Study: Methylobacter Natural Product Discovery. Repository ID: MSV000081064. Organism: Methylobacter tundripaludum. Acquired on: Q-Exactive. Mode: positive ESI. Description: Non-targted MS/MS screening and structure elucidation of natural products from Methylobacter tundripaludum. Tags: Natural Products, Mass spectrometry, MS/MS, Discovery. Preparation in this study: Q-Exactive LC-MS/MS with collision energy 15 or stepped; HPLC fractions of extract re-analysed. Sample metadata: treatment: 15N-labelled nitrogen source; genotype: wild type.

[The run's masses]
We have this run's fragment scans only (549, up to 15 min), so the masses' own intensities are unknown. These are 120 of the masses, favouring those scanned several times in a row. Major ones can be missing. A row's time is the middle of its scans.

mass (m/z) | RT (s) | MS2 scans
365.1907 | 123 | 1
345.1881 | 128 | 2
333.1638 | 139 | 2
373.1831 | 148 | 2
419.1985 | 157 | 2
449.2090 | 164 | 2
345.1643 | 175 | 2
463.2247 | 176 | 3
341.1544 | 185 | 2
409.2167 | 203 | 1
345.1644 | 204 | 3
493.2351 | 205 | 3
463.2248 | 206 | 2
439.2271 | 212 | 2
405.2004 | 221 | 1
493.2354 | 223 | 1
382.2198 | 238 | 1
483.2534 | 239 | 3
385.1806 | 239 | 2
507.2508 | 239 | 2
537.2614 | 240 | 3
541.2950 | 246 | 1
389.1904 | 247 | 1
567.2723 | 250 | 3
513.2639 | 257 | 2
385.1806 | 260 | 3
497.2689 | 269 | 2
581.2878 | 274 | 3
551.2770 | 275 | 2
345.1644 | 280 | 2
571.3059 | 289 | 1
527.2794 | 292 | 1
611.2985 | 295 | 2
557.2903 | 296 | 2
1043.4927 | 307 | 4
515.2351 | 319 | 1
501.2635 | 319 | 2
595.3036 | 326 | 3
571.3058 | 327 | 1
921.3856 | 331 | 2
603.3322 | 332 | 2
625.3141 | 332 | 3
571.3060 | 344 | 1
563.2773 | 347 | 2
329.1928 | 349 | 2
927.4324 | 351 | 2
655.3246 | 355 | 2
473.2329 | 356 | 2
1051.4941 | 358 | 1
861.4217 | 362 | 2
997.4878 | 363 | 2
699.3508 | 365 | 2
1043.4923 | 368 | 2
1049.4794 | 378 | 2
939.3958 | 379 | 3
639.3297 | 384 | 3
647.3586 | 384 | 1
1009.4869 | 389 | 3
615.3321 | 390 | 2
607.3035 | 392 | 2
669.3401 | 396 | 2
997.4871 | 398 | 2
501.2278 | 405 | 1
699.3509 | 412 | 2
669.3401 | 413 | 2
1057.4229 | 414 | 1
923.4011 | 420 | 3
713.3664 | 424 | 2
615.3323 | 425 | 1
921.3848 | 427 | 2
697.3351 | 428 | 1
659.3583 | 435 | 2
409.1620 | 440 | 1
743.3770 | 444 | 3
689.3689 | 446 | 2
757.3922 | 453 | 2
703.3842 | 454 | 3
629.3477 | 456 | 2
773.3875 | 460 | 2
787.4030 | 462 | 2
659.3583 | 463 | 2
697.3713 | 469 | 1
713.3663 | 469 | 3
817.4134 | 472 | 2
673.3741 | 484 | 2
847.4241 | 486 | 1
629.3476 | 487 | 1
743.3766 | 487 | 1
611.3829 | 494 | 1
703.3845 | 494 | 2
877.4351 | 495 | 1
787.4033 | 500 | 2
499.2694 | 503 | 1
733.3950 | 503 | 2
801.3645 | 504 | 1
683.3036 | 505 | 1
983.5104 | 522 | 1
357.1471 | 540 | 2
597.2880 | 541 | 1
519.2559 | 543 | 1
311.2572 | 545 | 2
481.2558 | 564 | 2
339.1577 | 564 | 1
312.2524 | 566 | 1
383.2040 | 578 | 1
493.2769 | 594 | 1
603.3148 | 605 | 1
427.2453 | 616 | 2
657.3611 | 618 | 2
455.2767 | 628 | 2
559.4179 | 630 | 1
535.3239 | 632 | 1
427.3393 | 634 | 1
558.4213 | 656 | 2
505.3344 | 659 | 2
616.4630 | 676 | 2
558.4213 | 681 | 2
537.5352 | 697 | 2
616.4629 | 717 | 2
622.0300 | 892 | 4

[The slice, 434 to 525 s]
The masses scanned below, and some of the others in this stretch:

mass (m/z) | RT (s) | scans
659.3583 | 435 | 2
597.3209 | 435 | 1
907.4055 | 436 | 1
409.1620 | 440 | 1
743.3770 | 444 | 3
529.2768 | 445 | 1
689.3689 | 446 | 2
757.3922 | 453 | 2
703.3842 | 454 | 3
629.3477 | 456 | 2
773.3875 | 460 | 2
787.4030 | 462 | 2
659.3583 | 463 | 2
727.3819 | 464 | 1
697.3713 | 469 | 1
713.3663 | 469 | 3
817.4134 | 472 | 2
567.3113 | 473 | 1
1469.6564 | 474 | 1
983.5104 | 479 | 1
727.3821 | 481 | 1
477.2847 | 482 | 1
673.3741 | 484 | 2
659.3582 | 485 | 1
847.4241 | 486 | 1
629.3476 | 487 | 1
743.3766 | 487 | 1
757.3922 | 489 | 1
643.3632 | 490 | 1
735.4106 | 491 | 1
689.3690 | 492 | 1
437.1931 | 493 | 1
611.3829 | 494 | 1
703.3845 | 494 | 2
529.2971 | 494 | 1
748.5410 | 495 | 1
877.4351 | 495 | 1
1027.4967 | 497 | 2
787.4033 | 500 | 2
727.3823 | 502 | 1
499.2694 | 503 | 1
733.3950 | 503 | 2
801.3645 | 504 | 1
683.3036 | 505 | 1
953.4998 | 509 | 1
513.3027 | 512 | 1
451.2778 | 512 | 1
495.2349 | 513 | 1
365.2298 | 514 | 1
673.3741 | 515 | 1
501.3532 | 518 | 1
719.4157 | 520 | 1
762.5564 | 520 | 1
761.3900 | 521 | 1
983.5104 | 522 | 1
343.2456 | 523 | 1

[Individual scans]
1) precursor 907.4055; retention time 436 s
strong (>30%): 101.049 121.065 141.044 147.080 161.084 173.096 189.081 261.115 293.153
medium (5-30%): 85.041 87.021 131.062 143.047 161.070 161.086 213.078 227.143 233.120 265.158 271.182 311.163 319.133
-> By mass alone: 141.044 C9H5N2+. No formula scored well. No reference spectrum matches.

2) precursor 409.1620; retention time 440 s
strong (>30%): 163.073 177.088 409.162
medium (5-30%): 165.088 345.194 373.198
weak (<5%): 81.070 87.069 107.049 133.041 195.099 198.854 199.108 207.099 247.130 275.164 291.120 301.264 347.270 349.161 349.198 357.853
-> Tentative composition C22H26NaO6+.
Peaks:
  81.070 C6H9+
  107.049 C7H7O+
  163.073 C8H12NaO2+
  165.088 C8H14NaO2+
  195.099 C9H16NaO3+
  247.130 C13H20NaO3+
  275.164 C17H23O3+
  291.120 C14H20NaO5+
  409.162 C22H26NaO6+ precursor

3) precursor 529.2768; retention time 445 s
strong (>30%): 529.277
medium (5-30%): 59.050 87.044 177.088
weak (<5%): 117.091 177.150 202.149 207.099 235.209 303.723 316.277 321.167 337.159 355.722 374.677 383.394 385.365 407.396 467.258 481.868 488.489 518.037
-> By mass alone: 87.044 C4H7O2+, 59.050 C3H7O+. No formula scored well. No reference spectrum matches.

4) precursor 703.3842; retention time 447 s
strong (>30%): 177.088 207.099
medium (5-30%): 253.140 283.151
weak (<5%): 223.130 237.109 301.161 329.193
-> Tentative formulas, best first: C33H60NaO14+, score 0.22. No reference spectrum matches.

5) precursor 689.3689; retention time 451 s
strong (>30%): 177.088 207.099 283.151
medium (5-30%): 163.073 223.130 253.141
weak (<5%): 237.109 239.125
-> Tentative formulas, best first: C39H54NaO9+, score 0.11. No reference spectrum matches.

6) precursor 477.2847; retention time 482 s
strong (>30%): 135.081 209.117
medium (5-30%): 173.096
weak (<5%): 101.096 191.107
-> [M+H]+ of C27H40O7, probably CCCCOCCOCC(O)COc1ccc(C(C)(C)c2ccc(OCC(O)CO)cc2)cc1. Likely class: Benzene and substituted derivatives.
Peaks:
  135.081 C9H11O+
  173.096 C12H13O+
  209.117 C12H17O3+
Structure candidates for C27H40O7 [M+H]+, most likely first:
  CCCCOCCOCC(O)COc1ccc(C(C)(C)c2ccc(OCC(O)CO)cc2)cc1, p=72%
  not listed, p=28%

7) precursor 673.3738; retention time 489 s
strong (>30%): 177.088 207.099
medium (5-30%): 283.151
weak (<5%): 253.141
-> Tentative formulas, best first: C32H58NaO13+, score 0.23. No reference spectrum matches.

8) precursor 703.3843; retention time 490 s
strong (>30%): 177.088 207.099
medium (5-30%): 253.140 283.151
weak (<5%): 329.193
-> Tentative formulas, best first: C33H60NaO14+, score 0.21. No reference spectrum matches.

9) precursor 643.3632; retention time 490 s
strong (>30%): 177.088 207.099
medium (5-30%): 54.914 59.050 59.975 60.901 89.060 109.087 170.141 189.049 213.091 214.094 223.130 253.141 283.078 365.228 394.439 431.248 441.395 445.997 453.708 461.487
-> By mass alone: 89.060 C4H9O2+, 59.050 C3H7O+. No formula scored well. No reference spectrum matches.

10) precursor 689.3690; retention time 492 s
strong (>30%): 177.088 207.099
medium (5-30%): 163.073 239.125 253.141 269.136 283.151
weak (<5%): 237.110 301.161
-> Tentative formulas, best first: C39H54NaO9+, score 0.11. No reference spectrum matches.

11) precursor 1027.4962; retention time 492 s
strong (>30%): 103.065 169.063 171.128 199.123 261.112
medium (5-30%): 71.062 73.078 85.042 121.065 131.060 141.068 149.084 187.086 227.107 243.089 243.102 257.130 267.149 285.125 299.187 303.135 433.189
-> By mass alone: 131.060 C8H7N2+, 121.065 C8H9O+. No formula scored well. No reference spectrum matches.

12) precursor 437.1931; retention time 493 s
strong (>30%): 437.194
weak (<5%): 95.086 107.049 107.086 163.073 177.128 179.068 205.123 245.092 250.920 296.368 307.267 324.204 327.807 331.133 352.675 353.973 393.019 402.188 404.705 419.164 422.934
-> C24H30NaO6+; most likely C24H30O6 as [M+Na]+. No structure assigned.

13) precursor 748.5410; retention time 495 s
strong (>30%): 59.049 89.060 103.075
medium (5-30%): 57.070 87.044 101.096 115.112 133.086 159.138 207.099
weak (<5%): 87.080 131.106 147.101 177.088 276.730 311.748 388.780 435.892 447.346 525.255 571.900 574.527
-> Tentative composition C36H78NO14+. The call may need more than this one scan.
Peaks:
  57.070 C4H9+
  59.049 C3H7O+
  87.044 C4H7O2+
  87.080 C5H11O+
  89.060 C4H9O2+
  101.096 C6H13O+
  103.075 C5H11O2+
  115.112 C7H15O+
  133.086 C6H13O3+
  159.138 C9H19O2+
Structure candidates for C36H74O14 [M+NH4]+, most likely first:
  CCCCCCCCCCOCCOCCOCCOCCOCCOCCOCCOCCOCCOCCOCCOCCOCCO, p=33%
  not listed, p=67%

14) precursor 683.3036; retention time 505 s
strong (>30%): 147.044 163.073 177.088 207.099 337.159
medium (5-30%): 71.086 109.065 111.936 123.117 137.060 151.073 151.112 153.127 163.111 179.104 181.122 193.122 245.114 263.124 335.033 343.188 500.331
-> By mass alone: 123.117 C9H15+, 71.086 C5H11+. Tentative formulas, best first: C35H48NaO12+, score 0.21. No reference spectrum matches.

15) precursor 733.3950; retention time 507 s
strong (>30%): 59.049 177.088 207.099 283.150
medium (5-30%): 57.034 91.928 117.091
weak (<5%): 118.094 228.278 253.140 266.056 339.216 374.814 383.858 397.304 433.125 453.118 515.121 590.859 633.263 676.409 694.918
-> By mass alone: 59.049 C3H7O+, 57.034 C3H5O+. No formula scored well. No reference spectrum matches.

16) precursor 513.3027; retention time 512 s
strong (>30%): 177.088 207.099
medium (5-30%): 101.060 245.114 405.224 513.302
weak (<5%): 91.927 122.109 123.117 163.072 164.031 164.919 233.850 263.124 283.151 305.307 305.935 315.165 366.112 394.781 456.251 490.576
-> Tentative formulas, best first: C25H46NaO9+, score 0.14. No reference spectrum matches.

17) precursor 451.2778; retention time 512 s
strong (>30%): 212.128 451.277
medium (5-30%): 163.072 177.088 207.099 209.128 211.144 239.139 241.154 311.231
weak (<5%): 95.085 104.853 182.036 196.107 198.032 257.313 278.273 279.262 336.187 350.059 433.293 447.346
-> By mass alone: 95.085 C7H11+. No formula scored well. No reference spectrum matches.

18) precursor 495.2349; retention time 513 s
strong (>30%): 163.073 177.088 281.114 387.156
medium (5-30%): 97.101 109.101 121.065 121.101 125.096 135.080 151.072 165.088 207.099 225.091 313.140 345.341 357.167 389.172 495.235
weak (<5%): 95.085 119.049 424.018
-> By mass alone: 121.101 C9H13+, 109.101 C8H13+, 97.101 C7H13+. No formula scored well. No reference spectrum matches.

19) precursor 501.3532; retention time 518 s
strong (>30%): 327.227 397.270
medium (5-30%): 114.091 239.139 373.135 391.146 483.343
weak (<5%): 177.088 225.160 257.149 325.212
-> Tentative composition C26H49N2O7+.
Peaks:
  114.091 C6H12NO+
  225.160 C12H21N2O2+
  239.139 C12H19N2O3+
  325.212 C17H29N2O4+
  327.227 C17H31N2O4+
  397.270 C21H37N2O5+
  483.343 C26H47N2O6+ loss of H2O

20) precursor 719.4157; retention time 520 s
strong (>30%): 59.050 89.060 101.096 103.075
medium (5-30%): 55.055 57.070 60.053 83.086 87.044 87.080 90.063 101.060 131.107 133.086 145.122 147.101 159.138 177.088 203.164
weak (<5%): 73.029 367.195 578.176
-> By mass alone: 89.060 C4H9O2+, 87.080 C5H11O+, 87.044 C4H7O2+, 83.086 C6H11+, 59.050 C3H7O+, 57.070 C4H9+, 55.055 C4H7+. Commonly read as 89.060 (polyethylene glycol unit), though other structures fit. Tentative formulas, best first: C43H59O9+, score 0.45. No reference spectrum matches.

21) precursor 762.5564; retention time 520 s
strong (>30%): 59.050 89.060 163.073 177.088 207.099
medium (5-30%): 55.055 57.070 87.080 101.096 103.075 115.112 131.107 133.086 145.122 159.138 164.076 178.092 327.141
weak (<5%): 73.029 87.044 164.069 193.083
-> Tentative composition C37H80NO14+. Likely class: Organooxygen compounds. This scan alone may not settle the call.
Peaks:
  55.055 C4H7+
  57.070 C4H9+
  59.050 C3H7O+
  87.080 C5H11O+
  89.060 C4H9O2+
  101.096 C6H13O+
  103.075 C5H11O2+
  115.112 C7H15O+
  131.107 C7H15O2+
  133.086 C6H13O3+
  145.122 C8H17O2+
  159.138 C9H19O2+

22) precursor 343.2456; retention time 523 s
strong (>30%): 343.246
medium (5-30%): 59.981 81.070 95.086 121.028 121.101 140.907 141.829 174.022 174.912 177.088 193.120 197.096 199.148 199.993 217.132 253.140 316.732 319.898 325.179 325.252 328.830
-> By mass alone: 121.101 C9H13+, 95.086 C7H11+, 81.070 C6H9+. No formula scored well. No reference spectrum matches.

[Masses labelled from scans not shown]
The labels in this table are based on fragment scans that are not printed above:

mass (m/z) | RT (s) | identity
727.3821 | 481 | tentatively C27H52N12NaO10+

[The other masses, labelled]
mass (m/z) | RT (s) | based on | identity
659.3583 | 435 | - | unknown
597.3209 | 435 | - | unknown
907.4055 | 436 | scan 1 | unknown
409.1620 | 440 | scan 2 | tentatively C22H26NaO6+
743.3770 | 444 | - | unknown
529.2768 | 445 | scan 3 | unknown
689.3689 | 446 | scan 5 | unknown
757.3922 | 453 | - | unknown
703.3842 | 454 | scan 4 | unknown
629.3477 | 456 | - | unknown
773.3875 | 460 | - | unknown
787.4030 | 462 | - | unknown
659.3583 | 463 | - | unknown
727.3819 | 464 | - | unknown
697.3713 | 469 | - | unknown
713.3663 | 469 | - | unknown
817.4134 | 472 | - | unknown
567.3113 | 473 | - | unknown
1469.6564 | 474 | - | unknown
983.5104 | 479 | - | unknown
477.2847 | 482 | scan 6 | likely CCCCOCCOCC(O)COc1ccc(C(C)(C)c2ccc(OCC(O)CO)cc2)cc1, C27H40O7 [M+H]+, usually a lab contaminant
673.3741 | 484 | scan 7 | unknown
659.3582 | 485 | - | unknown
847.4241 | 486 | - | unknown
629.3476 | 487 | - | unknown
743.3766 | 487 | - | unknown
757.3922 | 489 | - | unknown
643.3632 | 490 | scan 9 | unknown
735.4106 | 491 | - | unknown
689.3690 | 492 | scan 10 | unknown
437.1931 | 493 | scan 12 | probably C24H30O6 [M+Na]+
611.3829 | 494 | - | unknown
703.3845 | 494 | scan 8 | unknown
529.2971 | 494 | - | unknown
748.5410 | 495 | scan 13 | tentatively C36H78NO14+
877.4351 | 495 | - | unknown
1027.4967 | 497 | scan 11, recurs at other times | unknown (perhaps background, or a peak's tail)
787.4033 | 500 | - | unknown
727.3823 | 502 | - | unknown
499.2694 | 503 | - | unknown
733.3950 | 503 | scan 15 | unknown
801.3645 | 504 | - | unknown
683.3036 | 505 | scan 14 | unknown
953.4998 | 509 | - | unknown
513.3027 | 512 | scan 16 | unknown
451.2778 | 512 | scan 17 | unknown
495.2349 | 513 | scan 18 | unknown
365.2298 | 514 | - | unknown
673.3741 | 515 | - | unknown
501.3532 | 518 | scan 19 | tentatively C26H49N2O7+
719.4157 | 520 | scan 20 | unknown
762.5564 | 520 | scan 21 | tentatively C37H80NO14+
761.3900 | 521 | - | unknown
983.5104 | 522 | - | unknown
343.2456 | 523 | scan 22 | unknown